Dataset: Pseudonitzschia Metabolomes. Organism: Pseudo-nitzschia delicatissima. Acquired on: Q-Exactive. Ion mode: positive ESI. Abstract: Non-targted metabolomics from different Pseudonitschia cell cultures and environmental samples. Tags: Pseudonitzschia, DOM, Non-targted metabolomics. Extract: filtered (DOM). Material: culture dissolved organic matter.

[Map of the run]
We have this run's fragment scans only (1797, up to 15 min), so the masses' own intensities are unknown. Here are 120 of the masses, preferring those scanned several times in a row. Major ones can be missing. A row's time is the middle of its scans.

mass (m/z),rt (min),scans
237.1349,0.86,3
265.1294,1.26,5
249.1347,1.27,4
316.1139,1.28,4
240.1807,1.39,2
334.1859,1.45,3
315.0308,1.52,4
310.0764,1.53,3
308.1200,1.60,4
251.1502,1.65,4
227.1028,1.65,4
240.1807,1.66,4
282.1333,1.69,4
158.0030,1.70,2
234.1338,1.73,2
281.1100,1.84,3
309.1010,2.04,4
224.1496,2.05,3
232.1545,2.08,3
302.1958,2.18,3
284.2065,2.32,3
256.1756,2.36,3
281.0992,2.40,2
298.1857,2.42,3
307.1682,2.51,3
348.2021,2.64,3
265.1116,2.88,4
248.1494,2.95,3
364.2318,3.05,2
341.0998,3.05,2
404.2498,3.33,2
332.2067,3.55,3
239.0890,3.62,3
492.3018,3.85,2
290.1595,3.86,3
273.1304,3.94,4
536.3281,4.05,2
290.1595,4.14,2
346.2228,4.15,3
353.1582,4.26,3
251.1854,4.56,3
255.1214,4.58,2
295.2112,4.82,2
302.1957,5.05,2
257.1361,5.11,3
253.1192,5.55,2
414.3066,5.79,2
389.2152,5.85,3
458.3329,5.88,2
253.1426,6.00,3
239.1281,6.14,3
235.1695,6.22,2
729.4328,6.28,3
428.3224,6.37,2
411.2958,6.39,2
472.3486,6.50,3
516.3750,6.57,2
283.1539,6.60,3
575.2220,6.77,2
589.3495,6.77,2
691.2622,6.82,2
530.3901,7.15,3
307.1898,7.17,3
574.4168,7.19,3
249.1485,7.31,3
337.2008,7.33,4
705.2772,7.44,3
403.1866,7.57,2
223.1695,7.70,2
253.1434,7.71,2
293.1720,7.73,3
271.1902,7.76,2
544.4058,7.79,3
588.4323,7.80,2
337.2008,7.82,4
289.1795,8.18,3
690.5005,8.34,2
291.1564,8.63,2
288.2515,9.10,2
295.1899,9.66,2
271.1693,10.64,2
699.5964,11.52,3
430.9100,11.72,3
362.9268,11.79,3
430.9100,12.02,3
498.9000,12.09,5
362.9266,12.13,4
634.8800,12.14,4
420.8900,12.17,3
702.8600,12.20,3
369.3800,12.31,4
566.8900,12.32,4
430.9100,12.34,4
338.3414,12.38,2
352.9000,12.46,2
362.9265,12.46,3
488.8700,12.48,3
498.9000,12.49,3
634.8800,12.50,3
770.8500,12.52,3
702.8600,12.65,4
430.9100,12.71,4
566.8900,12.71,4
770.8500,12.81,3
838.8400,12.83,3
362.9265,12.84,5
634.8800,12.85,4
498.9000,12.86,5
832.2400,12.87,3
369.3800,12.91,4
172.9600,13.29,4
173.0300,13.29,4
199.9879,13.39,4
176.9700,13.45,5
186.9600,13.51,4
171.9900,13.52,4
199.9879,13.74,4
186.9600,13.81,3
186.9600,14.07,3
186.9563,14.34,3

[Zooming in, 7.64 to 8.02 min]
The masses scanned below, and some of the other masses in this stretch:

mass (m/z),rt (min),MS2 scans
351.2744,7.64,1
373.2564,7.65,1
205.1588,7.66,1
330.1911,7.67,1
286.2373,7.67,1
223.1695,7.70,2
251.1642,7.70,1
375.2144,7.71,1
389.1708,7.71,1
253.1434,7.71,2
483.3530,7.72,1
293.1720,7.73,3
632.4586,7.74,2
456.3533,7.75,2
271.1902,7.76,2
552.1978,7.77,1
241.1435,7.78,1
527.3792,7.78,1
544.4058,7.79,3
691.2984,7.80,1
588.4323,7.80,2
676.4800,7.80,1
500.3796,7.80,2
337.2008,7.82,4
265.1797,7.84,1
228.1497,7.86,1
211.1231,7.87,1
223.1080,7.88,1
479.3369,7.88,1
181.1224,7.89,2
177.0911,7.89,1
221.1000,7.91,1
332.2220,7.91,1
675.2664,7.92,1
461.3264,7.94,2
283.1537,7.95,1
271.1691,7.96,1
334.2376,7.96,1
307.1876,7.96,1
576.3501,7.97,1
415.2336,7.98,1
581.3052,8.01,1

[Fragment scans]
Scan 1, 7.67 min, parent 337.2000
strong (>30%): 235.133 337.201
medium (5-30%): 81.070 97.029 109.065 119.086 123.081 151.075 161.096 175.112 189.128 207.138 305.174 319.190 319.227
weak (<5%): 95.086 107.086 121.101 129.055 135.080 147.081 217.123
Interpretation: The ion is C19H29O5+.
Peak assignments: m/z 337.201 C19H29O5+ (precursor); m/z 319.190 C19H27O4+ (loss of H2O); m/z 305.174 C18H25O4+ (loss of CH4O); m/z 235.133 C14H19O3+ (loss of C5H10O2); m/z 217.123 C14H17O2+ (loss of C5H12O3); m/z 207.138 C13H19O2+ (loss of C6H10O3); m/z 189.128 C13H17O+ (loss of C6H12O4); m/z 175.112 C12H15O+ (loss of C7H14O4); m/z 161.096 C11H13O+ (loss of C8H16O4); m/z 151.075 C9H11O2+ (loss of C10H18O3); m/z 147.081 C10H11O+ (loss of C9H18O4); m/z 135.080 C9H11O+; m/z 129.055 C6H9O3+; m/z 123.081 C8H11O+; m/z 121.101 C9H13+; m/z 119.086 C9H11+; m/z 109.065 C7H9O+; m/z 107.086 C8H11+; m/z 97.029 C5H5O2+; m/z 95.086 C7H11+; m/z 81.070 C6H9+

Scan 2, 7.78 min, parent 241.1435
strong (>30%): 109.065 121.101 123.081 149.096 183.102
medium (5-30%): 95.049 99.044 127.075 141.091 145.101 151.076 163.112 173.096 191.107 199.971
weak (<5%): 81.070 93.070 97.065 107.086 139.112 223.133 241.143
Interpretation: The ion is C13H21O4+.
Peak assignments: m/z 241.143 C13H21O4+ (precursor); m/z 191.107 C12H15O2+; m/z 183.102 C10H15O3+ (loss of C3H6O); m/z 173.096 C12H13O+; m/z 163.112 C11H15O+ (loss of C2H6O3); m/z 151.076 C9H11O2+ (loss of C4H10O2); m/z 149.096 C10H13O+ (loss of C3H8O3); m/z 145.101 C11H13+; m/z 141.091 C8H13O2+ (loss of C5H8O2); m/z 139.112 C9H15O+ (loss of C4H6O3); m/z 127.075 C7H11O2+ (loss of C6H10O2); m/z 123.081 C8H11O+ (loss of C5H10O3); m/z 121.101 C9H13+ (loss of C4H8O4); m/z 109.065 C7H9O+ (loss of C6H12O3); m/z 99.044 C5H7O2+ (loss of C8H14O2); m/z 95.049 C6H7O+ (loss of C7H14O3)

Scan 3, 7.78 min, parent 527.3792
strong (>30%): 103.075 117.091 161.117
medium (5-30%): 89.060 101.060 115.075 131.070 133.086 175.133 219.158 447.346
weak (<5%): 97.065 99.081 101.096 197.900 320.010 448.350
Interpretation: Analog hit: PPG (8) | CC(O)COC(C)COC(C)COC(C)COC(C)COC(C)COC(C)COC(C)CO | [M+H]+ | delta +44.0262 | +C2H4O. (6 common, 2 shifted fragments) So [M+H]+ of C26H54O10. The scaffold is a hypothesis.
Peak assignments: m/z 219.158 C11H23O4+; m/z 175.133 C9H19O3+; m/z 161.117 C8H17O3+; m/z 117.091 C6H13O2+; m/z 115.075 C6H11O2+; m/z 103.075 C5H11O2+; m/z 101.096 C6H13O+; m/z 101.060 C5H9O2+; m/z 99.081 C6H11O+

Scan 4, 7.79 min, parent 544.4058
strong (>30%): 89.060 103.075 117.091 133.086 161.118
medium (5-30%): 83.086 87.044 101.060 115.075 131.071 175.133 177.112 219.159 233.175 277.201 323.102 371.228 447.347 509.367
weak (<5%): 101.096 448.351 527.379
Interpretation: Appears at about the same time as scan 3, and together they fit one molecule, C26H54O10, as [M+H]+ there and [M+NH4]+ here. That would make the ion C26H58NO10+.
Ranked candidates for C26H54O10 [M+NH4]+: 10% OCCCCCCCCCCOCCOCCOCCOCCOCCOCCOCCOCCO (in silico); 4% CCCCCCCCC(O)COCCOCCOCCOCCOCCOCCOCCOCCO; 86% not listed
Peak assignments: m/z 527.379 C26H55O10+ (loss of NH3); m/z 371.228 C16H35O9+ (loss of C10H23NO); m/z 277.201 C14H29O5+; m/z 233.175 C12H25O4+; m/z 219.159 C11H23O4+; m/z 177.112 C8H17O4+; m/z 175.133 C9H19O3+; m/z 161.118 C8H17O3+; m/z 133.086 C6H13O3+; m/z 131.071 C6H11O3+; m/z 117.091 C6H13O2+; m/z 115.075 C6H11O2+; m/z 103.075 C5H11O2+; m/z 101.096 C6H13O+; m/z 101.060 C5H9O2+; m/z 89.060 C4H9O2+; m/z 87.044 C4H7O2+; m/z 83.086 C6H11+

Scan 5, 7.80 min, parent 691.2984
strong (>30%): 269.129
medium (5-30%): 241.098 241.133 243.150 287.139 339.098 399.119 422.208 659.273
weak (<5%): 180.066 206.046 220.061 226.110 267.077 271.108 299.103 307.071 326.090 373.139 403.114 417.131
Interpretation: Best ion formula, uncertain: C36H43N4O10+.
Peak assignments: m/z 659.273 C35H39N4O9+ (loss of CH4O); m/z 422.208 C24H28N3O4+; m/z 399.119 C20H19N2O7+; m/z 339.098 C18H15N2O5+; m/z 287.139 C16H19N2O3+; m/z 269.129 C16H17N2O2+; m/z 243.150 C15H19N2O+; m/z 241.133 C15H17N2O+; m/z 241.098 C14H13N2O2+

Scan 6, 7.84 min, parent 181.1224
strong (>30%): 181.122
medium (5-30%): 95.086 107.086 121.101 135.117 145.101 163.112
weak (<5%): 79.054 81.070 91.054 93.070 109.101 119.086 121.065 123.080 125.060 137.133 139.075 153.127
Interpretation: Putatively Dihydroactinidiolide (C11H16O2, [M+H]+): CC1(C)CCCC2(C)OC(=O)C=C12. (Organoheterocyclic compounds > Benzofurans).
Peak assignments: m/z 181.122 C11H17O2+ (precursor); m/z 163.112 C11H15O+ (loss of H2O); m/z 153.127 C10H17O+ (loss of CO); m/z 145.101 C11H13+ (loss of 2 H2O); m/z 139.075 C8H11O2+ (loss of C3H6); m/z 137.133 C10H17+ (loss of CO2); m/z 135.117 C10H15+ (loss of CH2O2); m/z 125.060 C7H9O2+ (loss of C4H8); m/z 123.080 C8H11O+ (loss of C3H6O); m/z 121.101 C9H13+ (loss of C2H4O2); m/z 119.086 C9H11+ (loss of C2H6O2); m/z 109.101 C8H13+ (loss of C3H4O2); m/z 107.086 C8H11+ (loss of C3H6O2); m/z 95.086 C7H11+ (loss of C4H6O2); m/z 93.070 C7H9+ (loss of C4H8O2); m/z 81.070 C6H9+ (loss of C5H8O2)

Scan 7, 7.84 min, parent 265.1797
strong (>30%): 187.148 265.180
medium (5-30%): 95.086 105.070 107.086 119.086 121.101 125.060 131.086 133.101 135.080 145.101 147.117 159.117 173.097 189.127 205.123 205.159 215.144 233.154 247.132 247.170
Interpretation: The ion is C16H25O3+.
Peak assignments: m/z 265.180 C16H25O3+ (precursor); m/z 247.170 C16H23O2+ (loss of H2O); m/z 233.154 C15H21O2+ (loss of CH4O); m/z 215.144 C15H19O+; m/z 205.159 C14H21O+ (loss of C2H4O2); m/z 205.123 C13H17O2+ (loss of C3H8O); m/z 189.127 C13H17O+ (loss of C3H8O2); m/z 187.148 C14H19+ (loss of C2H6O3); m/z 159.117 C12H15+ (loss of C4H10O3); m/z 147.117 C11H15+ (loss of C5H10O3); m/z 145.101 C11H13+ (loss of C5H12O3); m/z 135.080 C9H11O+ (loss of C7H14O2); m/z 133.101 C10H13+ (loss of C6H12O3); m/z 131.086 C10H11+ (loss of C6H14O3); m/z 125.060 C7H9O2+ (loss of C9H16O); m/z 121.101 C9H13+ (loss of C7H12O3); m/z 119.086 C9H11+ (loss of C7H14O3); m/z 107.086 C8H11+ (loss of C8H14O3); m/z 105.070 C8H9+ (loss of C8H16O3); m/z 95.086 C7H11+ (loss of C9H14O3)

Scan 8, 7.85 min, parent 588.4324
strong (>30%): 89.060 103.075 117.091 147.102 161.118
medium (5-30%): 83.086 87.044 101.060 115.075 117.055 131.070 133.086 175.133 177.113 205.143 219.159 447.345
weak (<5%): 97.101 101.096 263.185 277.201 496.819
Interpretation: Likely formula C28H58O11 ([M+NH4]+, ion C28H62NO11+).
Ranked candidates for C28H58O11 [M+NH4]+: 9% OCCCCCCCCCCOCCOCCOCCOCCOCCOCCOCCOCCOCCO (in silico); 7% CCCCCCCCOCCOCCOCCOCCOCCOCCOCCOCCOCCOCCO; 4% CCCCCCCOCCOCCOCCOCCOCCOCCOCCOCCOCCOCCOC; 80% not listed
Peak assignments: m/z 219.159 C11H23O4+; m/z 205.143 C10H21O4+; m/z 177.113 C8H17O4+; m/z 175.133 C9H19O3+; m/z 161.118 C8H17O3+; m/z 147.102 C7H15O3+; m/z 133.086 C6H13O3+; m/z 131.070 C6H11O3+; m/z 117.091 C6H13O2+; m/z 117.055 C5H9O3+; m/z 115.075 C6H11O2+; m/z 103.075 C5H11O2+; m/z 101.060 C5H9O2+; m/z 89.060 C4H9O2+; m/z 87.044 C4H7O2+; m/z 83.086 C6H11+

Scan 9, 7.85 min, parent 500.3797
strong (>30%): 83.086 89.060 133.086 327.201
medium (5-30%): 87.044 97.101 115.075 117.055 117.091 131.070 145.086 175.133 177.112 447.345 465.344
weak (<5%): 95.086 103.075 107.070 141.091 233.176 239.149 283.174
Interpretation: Likely formula C24H50O9 ([M+NH4]+, ion C24H54NO9+). Class: Organooxygen compounds.
Ranked candidates for C24H50O9 [M+NH4]+: 15% CCCCCCCCC(O)COCCOCCOCCOCCOCCOCCOCCO; 6% OCCCCCCCCCCOCCOCCOCCOCCOCCOCCOCCO (in silico); 79% not listed
Peak assignments: m/z 465.344 C24H49O8+ (loss of H2O + NH3); m/z 327.201 C14H31O8+ (loss of C10H23NO); m/z 239.149 C10H23O6+; m/z 177.112 C8H17O4+; m/z 175.133 C9H19O3+; m/z 145.086 C7H13O3+; m/z 133.086 C6H13O3+; m/z 131.070 C6H11O3+; m/z 117.091 C6H13O2+; m/z 117.055 C5H9O3+; m/z 115.075 C6H11O2+; m/z 97.101 C7H13+; m/z 89.060 C4H9O2+; m/z 87.044 C4H7O2+; m/z 83.086 C6H11+

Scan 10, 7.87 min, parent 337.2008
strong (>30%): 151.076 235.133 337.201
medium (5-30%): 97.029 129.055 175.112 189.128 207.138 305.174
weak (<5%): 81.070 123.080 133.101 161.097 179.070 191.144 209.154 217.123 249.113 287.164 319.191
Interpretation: Likely formula C19H28O5 ([M+H]+, ion C19H29O5+).
Peak assignments: m/z 337.201 C19H29O5+ (precursor); m/z 319.191 C19H27O4+ (loss of H2O); m/z 305.174 C18H25O4+ (loss of CH4O); m/z 235.133 C14H19O3+ (loss of C5H10O2); m/z 217.123 C14H17O2+ (loss of C5H12O3); m/z 207.138 C13H19O2+ (loss of C6H10O3); m/z 189.128 C13H17O+ (loss of C6H12O4); m/z 179.070 C10H11O3+ (loss of C9H18O2); m/z 175.112 C12H15O+ (loss of C7H14O4); m/z 151.076 C9H11O2+ (loss of C10H18O3); m/z 129.055 C6H9O3+; m/z 123.080 C8H11O+; m/z 97.029 C5H5O2+

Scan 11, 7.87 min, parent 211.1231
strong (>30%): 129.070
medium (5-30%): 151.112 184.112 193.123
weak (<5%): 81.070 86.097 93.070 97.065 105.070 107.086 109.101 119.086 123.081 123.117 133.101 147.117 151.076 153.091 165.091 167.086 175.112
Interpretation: Likely formula C14H14N2 ([M+H]+, ion C14H15N2+).
Ranked candidates for C14H14N2 [M+H]+: 26% CC(C#N)C1CCC(C#N)c2ccccc21; 4% C#CCNC1(C#N)CCCc2ccccc21; 70% not listed
Peak assignments: m/z 184.112 C13H14N+ (loss of HCN); m/z 167.086 C13H11+ (loss of CH4N2); m/z 133.101 C10H13+ (loss of C4H2N2); m/z 129.070 C10H9+ (loss of C4H6N2)

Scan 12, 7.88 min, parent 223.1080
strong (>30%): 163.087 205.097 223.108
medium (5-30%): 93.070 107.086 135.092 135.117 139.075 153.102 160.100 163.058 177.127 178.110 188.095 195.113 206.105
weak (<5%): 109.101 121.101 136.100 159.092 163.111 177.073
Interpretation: Likely formula C11H14N2O3 ([M+H]+, ion C11H15N2O3+).
Peak assignments: m/z 223.108 C11H15N2O3+ (precursor); m/z 205.097 C11H13N2O2+ (loss of H2O); m/z 195.113 C10H15N2O2+ (loss of CO); m/z 188.095 C11H12N2O+•; m/z 163.087 C9H11N2O+ (loss of C2H4O2); m/z 159.092 C10H11N2+ (loss of CH2O2 + H2O); m/z 153.102 C8H13N2O+ (loss of C3H2O2); m/z 139.075 C8H11O2+ (loss of C3H4N2O); m/z 135.117 C10H15+ (loss of CN2O3); m/z 135.092 C8H11N2+ (loss of C3H4O3); m/z 121.101 C9H13+ (loss of C2H2N2O3); m/z 109.101 C8H13+ (loss of C3H2N2O3); m/z 107.086 C8H11+ (loss of C3H4N2O3); m/z 93.070 C7H9+ (loss of C4H6N2O3)

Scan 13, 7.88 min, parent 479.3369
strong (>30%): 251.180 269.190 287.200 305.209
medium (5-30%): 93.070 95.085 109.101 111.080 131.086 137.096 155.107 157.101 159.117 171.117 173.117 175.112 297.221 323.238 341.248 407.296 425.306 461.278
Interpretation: Likely formula C28H46O6 ([M+H]+, ion C28H47O6+).

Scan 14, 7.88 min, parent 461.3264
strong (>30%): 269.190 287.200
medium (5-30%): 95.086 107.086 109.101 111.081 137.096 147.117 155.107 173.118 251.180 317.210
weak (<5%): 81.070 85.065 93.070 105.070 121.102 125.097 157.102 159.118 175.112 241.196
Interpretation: Comes out with scan 13, and together they fit one molecule, C28H46O6, as [M+H]+ there and [M+H-H2O]+ here. That would make the ion C28H45O5+.
Peak assignments: m/z 317.210 C20H29O3+ (loss of C8H16O2); m/z 287.200 C19H27O2+ (loss of C9H18O3); m/z 269.190 C19H25O+ (loss of C9H20O4); m/z 251.180 C19H23+; m/z 175.112 C12H15O+; m/z 173.118 C9H17O3+; m/z 155.107 C9H15O2+; m/z 147.117 C11H15+; m/z 137.096 C9H13O+; m/z 125.097 C8H13O+; m/z 121.102 C9H13+; m/z 111.081 C7H11O+; m/z 109.101 C8H13+; m/z 107.086 C8H11+; m/z 105.070 C8H9+; m/z 95.086 C7H11+; m/z 93.070 C7H9+; m/z 81.070 C6H9+

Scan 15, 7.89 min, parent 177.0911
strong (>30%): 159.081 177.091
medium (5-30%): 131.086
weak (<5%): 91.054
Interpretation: Likely formula C11H12O2 ([M+H]+, ion C11H13O2+).
Peak assignments: m/z 177.091 C11H13O2+ (precursor); m/z 159.081 C11H11O+ (loss of H2O); m/z 131.086 C10H11+ (loss of CH2O2)

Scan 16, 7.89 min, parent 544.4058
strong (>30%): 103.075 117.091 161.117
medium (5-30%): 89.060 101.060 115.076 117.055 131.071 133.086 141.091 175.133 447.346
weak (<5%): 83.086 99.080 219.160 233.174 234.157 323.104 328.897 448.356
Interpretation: Comes out with scan 3, and the two masses fit one molecule, C26H54O10, as [M+H]+ there and [M+NH4]+ here. So this ion is probably C26H58NO10+.
Peak assignments: m/z 219.160 C11H23O4+; m/z 175.133 C9H19O3+; m/z 161.117 C8H17O3+; m/z 141.091 C8H13O2+; m/z 133.086 C6H13O3+; m/z 131.071 C6H11O3+; m/z 117.091 C6H13O2+; m/z 117.055 C5H9O3+; m/z 115.076 C6H11O2+; m/z 103.075 C5H11O2+; m/z 101.060 C5H9O2+; m/z 89.060 C4H9O2+

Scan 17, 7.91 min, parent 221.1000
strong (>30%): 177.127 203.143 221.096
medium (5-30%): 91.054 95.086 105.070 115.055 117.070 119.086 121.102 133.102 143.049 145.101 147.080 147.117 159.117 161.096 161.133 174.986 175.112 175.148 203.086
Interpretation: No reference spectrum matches. No confident formula. Small ions: 161.133 C12H17+, 159.117 C12H15+, 147.117 C11H15+, 145.101 C11H13+, 133.102 C10H13+, 121.102 C9H13+, 119.086 C9H11+, 117.070 C9H9+, 115.055 C9H7+, 105.070 C8H9+, 95.086 C7H11+, 91.054 C7H7+.

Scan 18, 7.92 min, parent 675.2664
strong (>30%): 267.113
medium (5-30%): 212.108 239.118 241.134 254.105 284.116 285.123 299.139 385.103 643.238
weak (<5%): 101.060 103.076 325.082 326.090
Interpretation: Likely formula C35H38N4O10 ([M+H]+, ion C35H39N4O10+). Class: Tetrapyrroles and derivatives.
Peak assignments: m/z 643.238 C34H35N4O9+ (loss of CH4O); m/z 385.103 C19H17N2O7+; m/z 299.139 C17H19N2O3+; m/z 285.123 C16H17N2O3+; m/z 267.113 C16H15N2O2+; m/z 254.105 C15H14N2O2+•; m/z 241.134 C15H17N2O+; m/z 239.118 C15H15N2O+; m/z 212.108 C14H14NO+

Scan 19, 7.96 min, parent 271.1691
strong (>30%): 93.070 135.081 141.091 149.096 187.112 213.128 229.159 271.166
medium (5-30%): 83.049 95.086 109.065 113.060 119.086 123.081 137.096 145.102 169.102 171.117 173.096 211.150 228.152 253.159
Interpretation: The ion is C18H23O2+.
Peak assignments: m/z 253.159 C18H21O+ (loss of H2O); m/z 229.159 C16H21O+ (loss of C2H2O); m/z 228.152 C16H20O+•; m/z 213.128 C15H17O+ (loss of C3H6O); m/z 187.112 C13H15O+ (loss of C5H8O); m/z 173.096 C12H13O+ (loss of C6H10O); m/z 171.117 C13H15+ (loss of C5H8O2); m/z 169.102 C13H13+ (loss of C5H10O2); m/z 149.096 C10H13O+ (loss of C8H10O); m/z 145.102 C11H13+ (loss of C7H10O2); m/z 141.091 C8H13O2+ (loss of C10H10); m/z 137.096 C9H13O+ (loss of C9H10O); m/z 135.081 C9H11O+ (loss of C9H12O); m/z 123.081 C8H11O+ (loss of C10H12O); m/z 119.086 C9H11+ (loss of C9H12O2); m/z 113.060 C6H9O2+ (loss of C12H14); m/z 109.065 C7H9O+ (loss of C11H14O); m/z 95.086 C7H11+ (loss of C11H12O2); m/z 93.070 C7H9+ (loss of C11H14O2); m/z 83.049 C5H7O+ (loss of C13H16O)

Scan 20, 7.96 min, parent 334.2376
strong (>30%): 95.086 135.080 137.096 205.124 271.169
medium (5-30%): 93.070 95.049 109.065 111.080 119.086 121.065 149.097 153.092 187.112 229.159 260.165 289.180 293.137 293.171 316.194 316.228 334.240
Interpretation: The ion is C20H32NO3+.
Peak assignments: m/z 334.240 C20H32NO3+ (precursor); m/z 316.228 C20H30NO2+ (loss of H2O); m/z 289.180 C18H25O3+ (loss of C2H7N); m/z 271.169 C18H23O2+; m/z 260.165 C16H22NO2+ (loss of C4H10O); m/z 229.159 C16H21O+ (loss of C4H11NO2); m/z 187.112 C13H15O+ (loss of C7H17NO2); m/z 153.092 C9H13O2+ (loss of C11H19NO); m/z 149.097 C10H13O+ (loss of C10H19NO2); m/z 137.096 C9H13O+ (loss of C11H19NO2); m/z 135.080 C9H11O+ (loss of C11H21NO2); m/z 121.065 C8H9O+; m/z 119.086 C9H11+; m/z 111.080 C7H11O+; m/z 109.065 C7H9O+; m/z 95.086 C7H11+; m/z 95.049 C6H7O+; m/z 93.070 C7H9+

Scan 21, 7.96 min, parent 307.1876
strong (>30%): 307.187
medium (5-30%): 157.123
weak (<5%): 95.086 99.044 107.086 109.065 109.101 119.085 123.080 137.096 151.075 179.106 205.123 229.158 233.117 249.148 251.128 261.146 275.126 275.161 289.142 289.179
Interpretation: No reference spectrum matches. Ranked ion formulas (unconfirmed): C16H28NaO4+, score 0.12. Neutral losses: CH4O to 275.161, C2H6O to 261.146. Small ions: 157.123 C9H17O2+, 137.096 C9H13O+, 109.101 C8H13+, 109.065 C7H9O+, 107.086 C8H11+, 99.044 C5H7O2+, 95.086 C7H11+.

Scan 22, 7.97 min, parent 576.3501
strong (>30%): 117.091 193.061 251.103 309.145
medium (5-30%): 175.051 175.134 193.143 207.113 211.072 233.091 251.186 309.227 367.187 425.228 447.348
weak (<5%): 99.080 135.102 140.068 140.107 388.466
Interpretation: Likely formula C27H46N2O10 ([M+NH4]+, ion C27H50N3O10+). Another ion of the same compound would help confirm this.
Peak assignments: m/z 447.348 C26H45N3O3+•; m/z 309.227 C15H33O6+; m/z 309.145 C15H21N2O5+; m/z 251.186 C12H27O5+; m/z 251.103 C12H15N2O4+; m/z 233.091 C12H13N2O3+; m/z 211.072 C9H11N2O4+; m/z 207.113 C11H15N2O2+; m/z 193.143 C9H21O4+; m/z 193.061 C9H9N2O3+; m/z 175.134 C9H19O3+; m/z 175.051 C9H7N2O2+; m/z 117.091 C6H13O2+

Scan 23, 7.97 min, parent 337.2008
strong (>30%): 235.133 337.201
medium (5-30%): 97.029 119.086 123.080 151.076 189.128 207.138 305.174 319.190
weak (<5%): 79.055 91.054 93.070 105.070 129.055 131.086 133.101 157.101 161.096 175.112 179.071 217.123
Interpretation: The ion is C19H29O5+.
Peak assignments: m/z 337.201 C19H29O5+ (precursor); m/z 319.190 C19H27O4+ (loss of H2O); m/z 305.174 C18H25O4+ (loss of CH4O); m/z 235.133 C14H19O3+ (loss of C5H10O2); m/z 217.123 C14H17O2+ (loss of C5H12O3); m/z 207.138 C13H19O2+ (loss of C6H10O3); m/z 189.128 C13H17O+ (loss of C6H12O4); m/z 179.071 C10H11O3+ (loss of C9H18O2); m/z 175.112 C12H15O+ (loss of C7H14O4); m/z 161.096 C11H13O+ (loss of C8H16O4); m/z 151.076 C9H11O2+ (loss of C10H18O3); m/z 133.101 C10H13+; m/z 131.086 C10H11+; m/z 129.055 C6H9O3+; m/z 123.080 C8H11O+; m/z 119.086 C9H11+; m/z 105.070 C8H9+; m/z 97.029 C5H5O2+; m/z 93.070 C7H9+; m/z 91.054 C7H7+

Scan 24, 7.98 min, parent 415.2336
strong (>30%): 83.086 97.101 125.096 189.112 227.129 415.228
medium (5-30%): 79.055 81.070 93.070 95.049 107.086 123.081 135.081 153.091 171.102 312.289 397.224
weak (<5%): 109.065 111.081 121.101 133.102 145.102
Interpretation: The ion is C21H35O8+.
Peak assignments: m/z 415.228 C21H35O8+ (precursor); m/z 397.224 C21H33O7+ (loss of H2O); m/z 227.129 C12H19O4+ (loss of C9H16O4); m/z 189.112 C9H17O4+; m/z 171.102 C9H15O3+; m/z 153.091 C9H13O2+; m/z 145.102 C11H13+; m/z 135.081 C9H11O+; m/z 133.102 C10H13+; m/z 125.096 C8H13O+; m/z 123.081 C8H11O+; m/z 121.101 C9H13+; m/z 111.081 C7H11O+; m/z 109.065 C7H9O+; m/z 107.086 C8H11+; m/z 97.101 C7H13+; m/z 95.049 C6H7O+; m/z 93.070 C7H9+; m/z 83.086 C6H11+; m/z 81.070 C6H9+; m/z 79.055 C6H7+

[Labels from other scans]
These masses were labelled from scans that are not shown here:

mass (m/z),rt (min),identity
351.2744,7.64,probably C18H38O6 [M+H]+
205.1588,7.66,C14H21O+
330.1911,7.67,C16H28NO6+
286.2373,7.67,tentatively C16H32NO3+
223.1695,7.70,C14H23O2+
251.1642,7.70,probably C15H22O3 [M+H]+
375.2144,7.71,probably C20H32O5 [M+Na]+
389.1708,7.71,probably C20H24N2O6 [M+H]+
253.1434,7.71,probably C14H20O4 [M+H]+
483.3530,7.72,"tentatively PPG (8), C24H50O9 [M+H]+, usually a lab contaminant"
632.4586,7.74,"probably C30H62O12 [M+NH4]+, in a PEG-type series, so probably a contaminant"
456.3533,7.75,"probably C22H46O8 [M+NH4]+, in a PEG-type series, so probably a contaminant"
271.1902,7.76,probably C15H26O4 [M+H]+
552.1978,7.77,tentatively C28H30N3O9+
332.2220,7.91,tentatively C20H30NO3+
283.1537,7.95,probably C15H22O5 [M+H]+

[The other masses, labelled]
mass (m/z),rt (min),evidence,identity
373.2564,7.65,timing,probably [M+Na]+ of the molecule that gives 351.2744 (C18H38O6)
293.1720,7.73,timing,probably [M+Na]+ of the molecule that gives 271.1902 (C15H26O4)
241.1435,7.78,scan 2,C13H21O4+
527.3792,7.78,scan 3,probably C26H54O10 [M+H]+
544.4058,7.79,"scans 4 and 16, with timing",probably [M+NH4]+ of the molecule that gives 527.3792 (C26H54O10)
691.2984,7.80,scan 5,tentatively C36H43N4O10+
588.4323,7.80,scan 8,"probably C28H58O11 [M+NH4]+, in a PEG-type series, so probably a contaminant"
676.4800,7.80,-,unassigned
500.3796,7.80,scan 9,"probably C24H50O9 [M+NH4]+, in a PEG-type series, so probably a contaminant"
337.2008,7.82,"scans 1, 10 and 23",probably C19H28O5 [M+H]+
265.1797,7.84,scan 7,C16H25O3+
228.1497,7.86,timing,probably [M+NH4]+ of the molecule that gives 211.1231 (C14H14N2)
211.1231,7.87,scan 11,probably C14H14N2 [M+H]+
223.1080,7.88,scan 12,probably C11H14N2O3 [M+H]+
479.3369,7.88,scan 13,probably C28H46O6 [M+H]+
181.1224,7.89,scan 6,"putatively Dihydroactinidiolide, C11H16O2 [M+H]+"
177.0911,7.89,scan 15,probably C11H12O2 [M+H]+
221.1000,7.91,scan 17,unassigned
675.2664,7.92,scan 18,probably C35H38N4O10 [M+H]+
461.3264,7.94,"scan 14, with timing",probably [M+H-H2O]+ of the molecule that gives 479.3369 (C28H46O6)
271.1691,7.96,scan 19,C18H23O2+
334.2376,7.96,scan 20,C20H32NO3+
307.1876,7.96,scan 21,unassigned
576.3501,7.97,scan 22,probably C27H46N2O10 [M+NH4]+
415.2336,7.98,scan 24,C21H35O8+
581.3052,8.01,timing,probably [M+Na]+ of the molecule that gives 576.3501 (C27H46N2O10)

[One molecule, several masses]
- At 7.64 min, 2 masses probably come from one molecule, C18H38O6: 351.2744 [M+H]+ and 373.2564 [M+Na]+.
- At 7.76 min, 2 masses probably come from one molecule, C15H26O4: 271.1902 [M+H]+ and 293.1720 [M+Na]+.
- At 7.78 min, 2 masses probably come from one molecule, C26H54O10: 527.3792 [M+H]+ and 544.4058 [M+NH4]+.
- At 7.87 min, 2 masses probably come from one molecule, C14H14N2: 211.1231 [M+H]+ and 228.1497 [M+NH4]+.
- At 7.88 min, 2 masses probably come from one molecule, C28H46O6: 479.3369 [M+H]+ and 461.3264 [M+H-H2O]+.
- At 7.97 min, 2 masses probably come from one molecule, C27H46N2O10: 576.3501 [M+NH4]+ and 581.3052 [M+Na]+.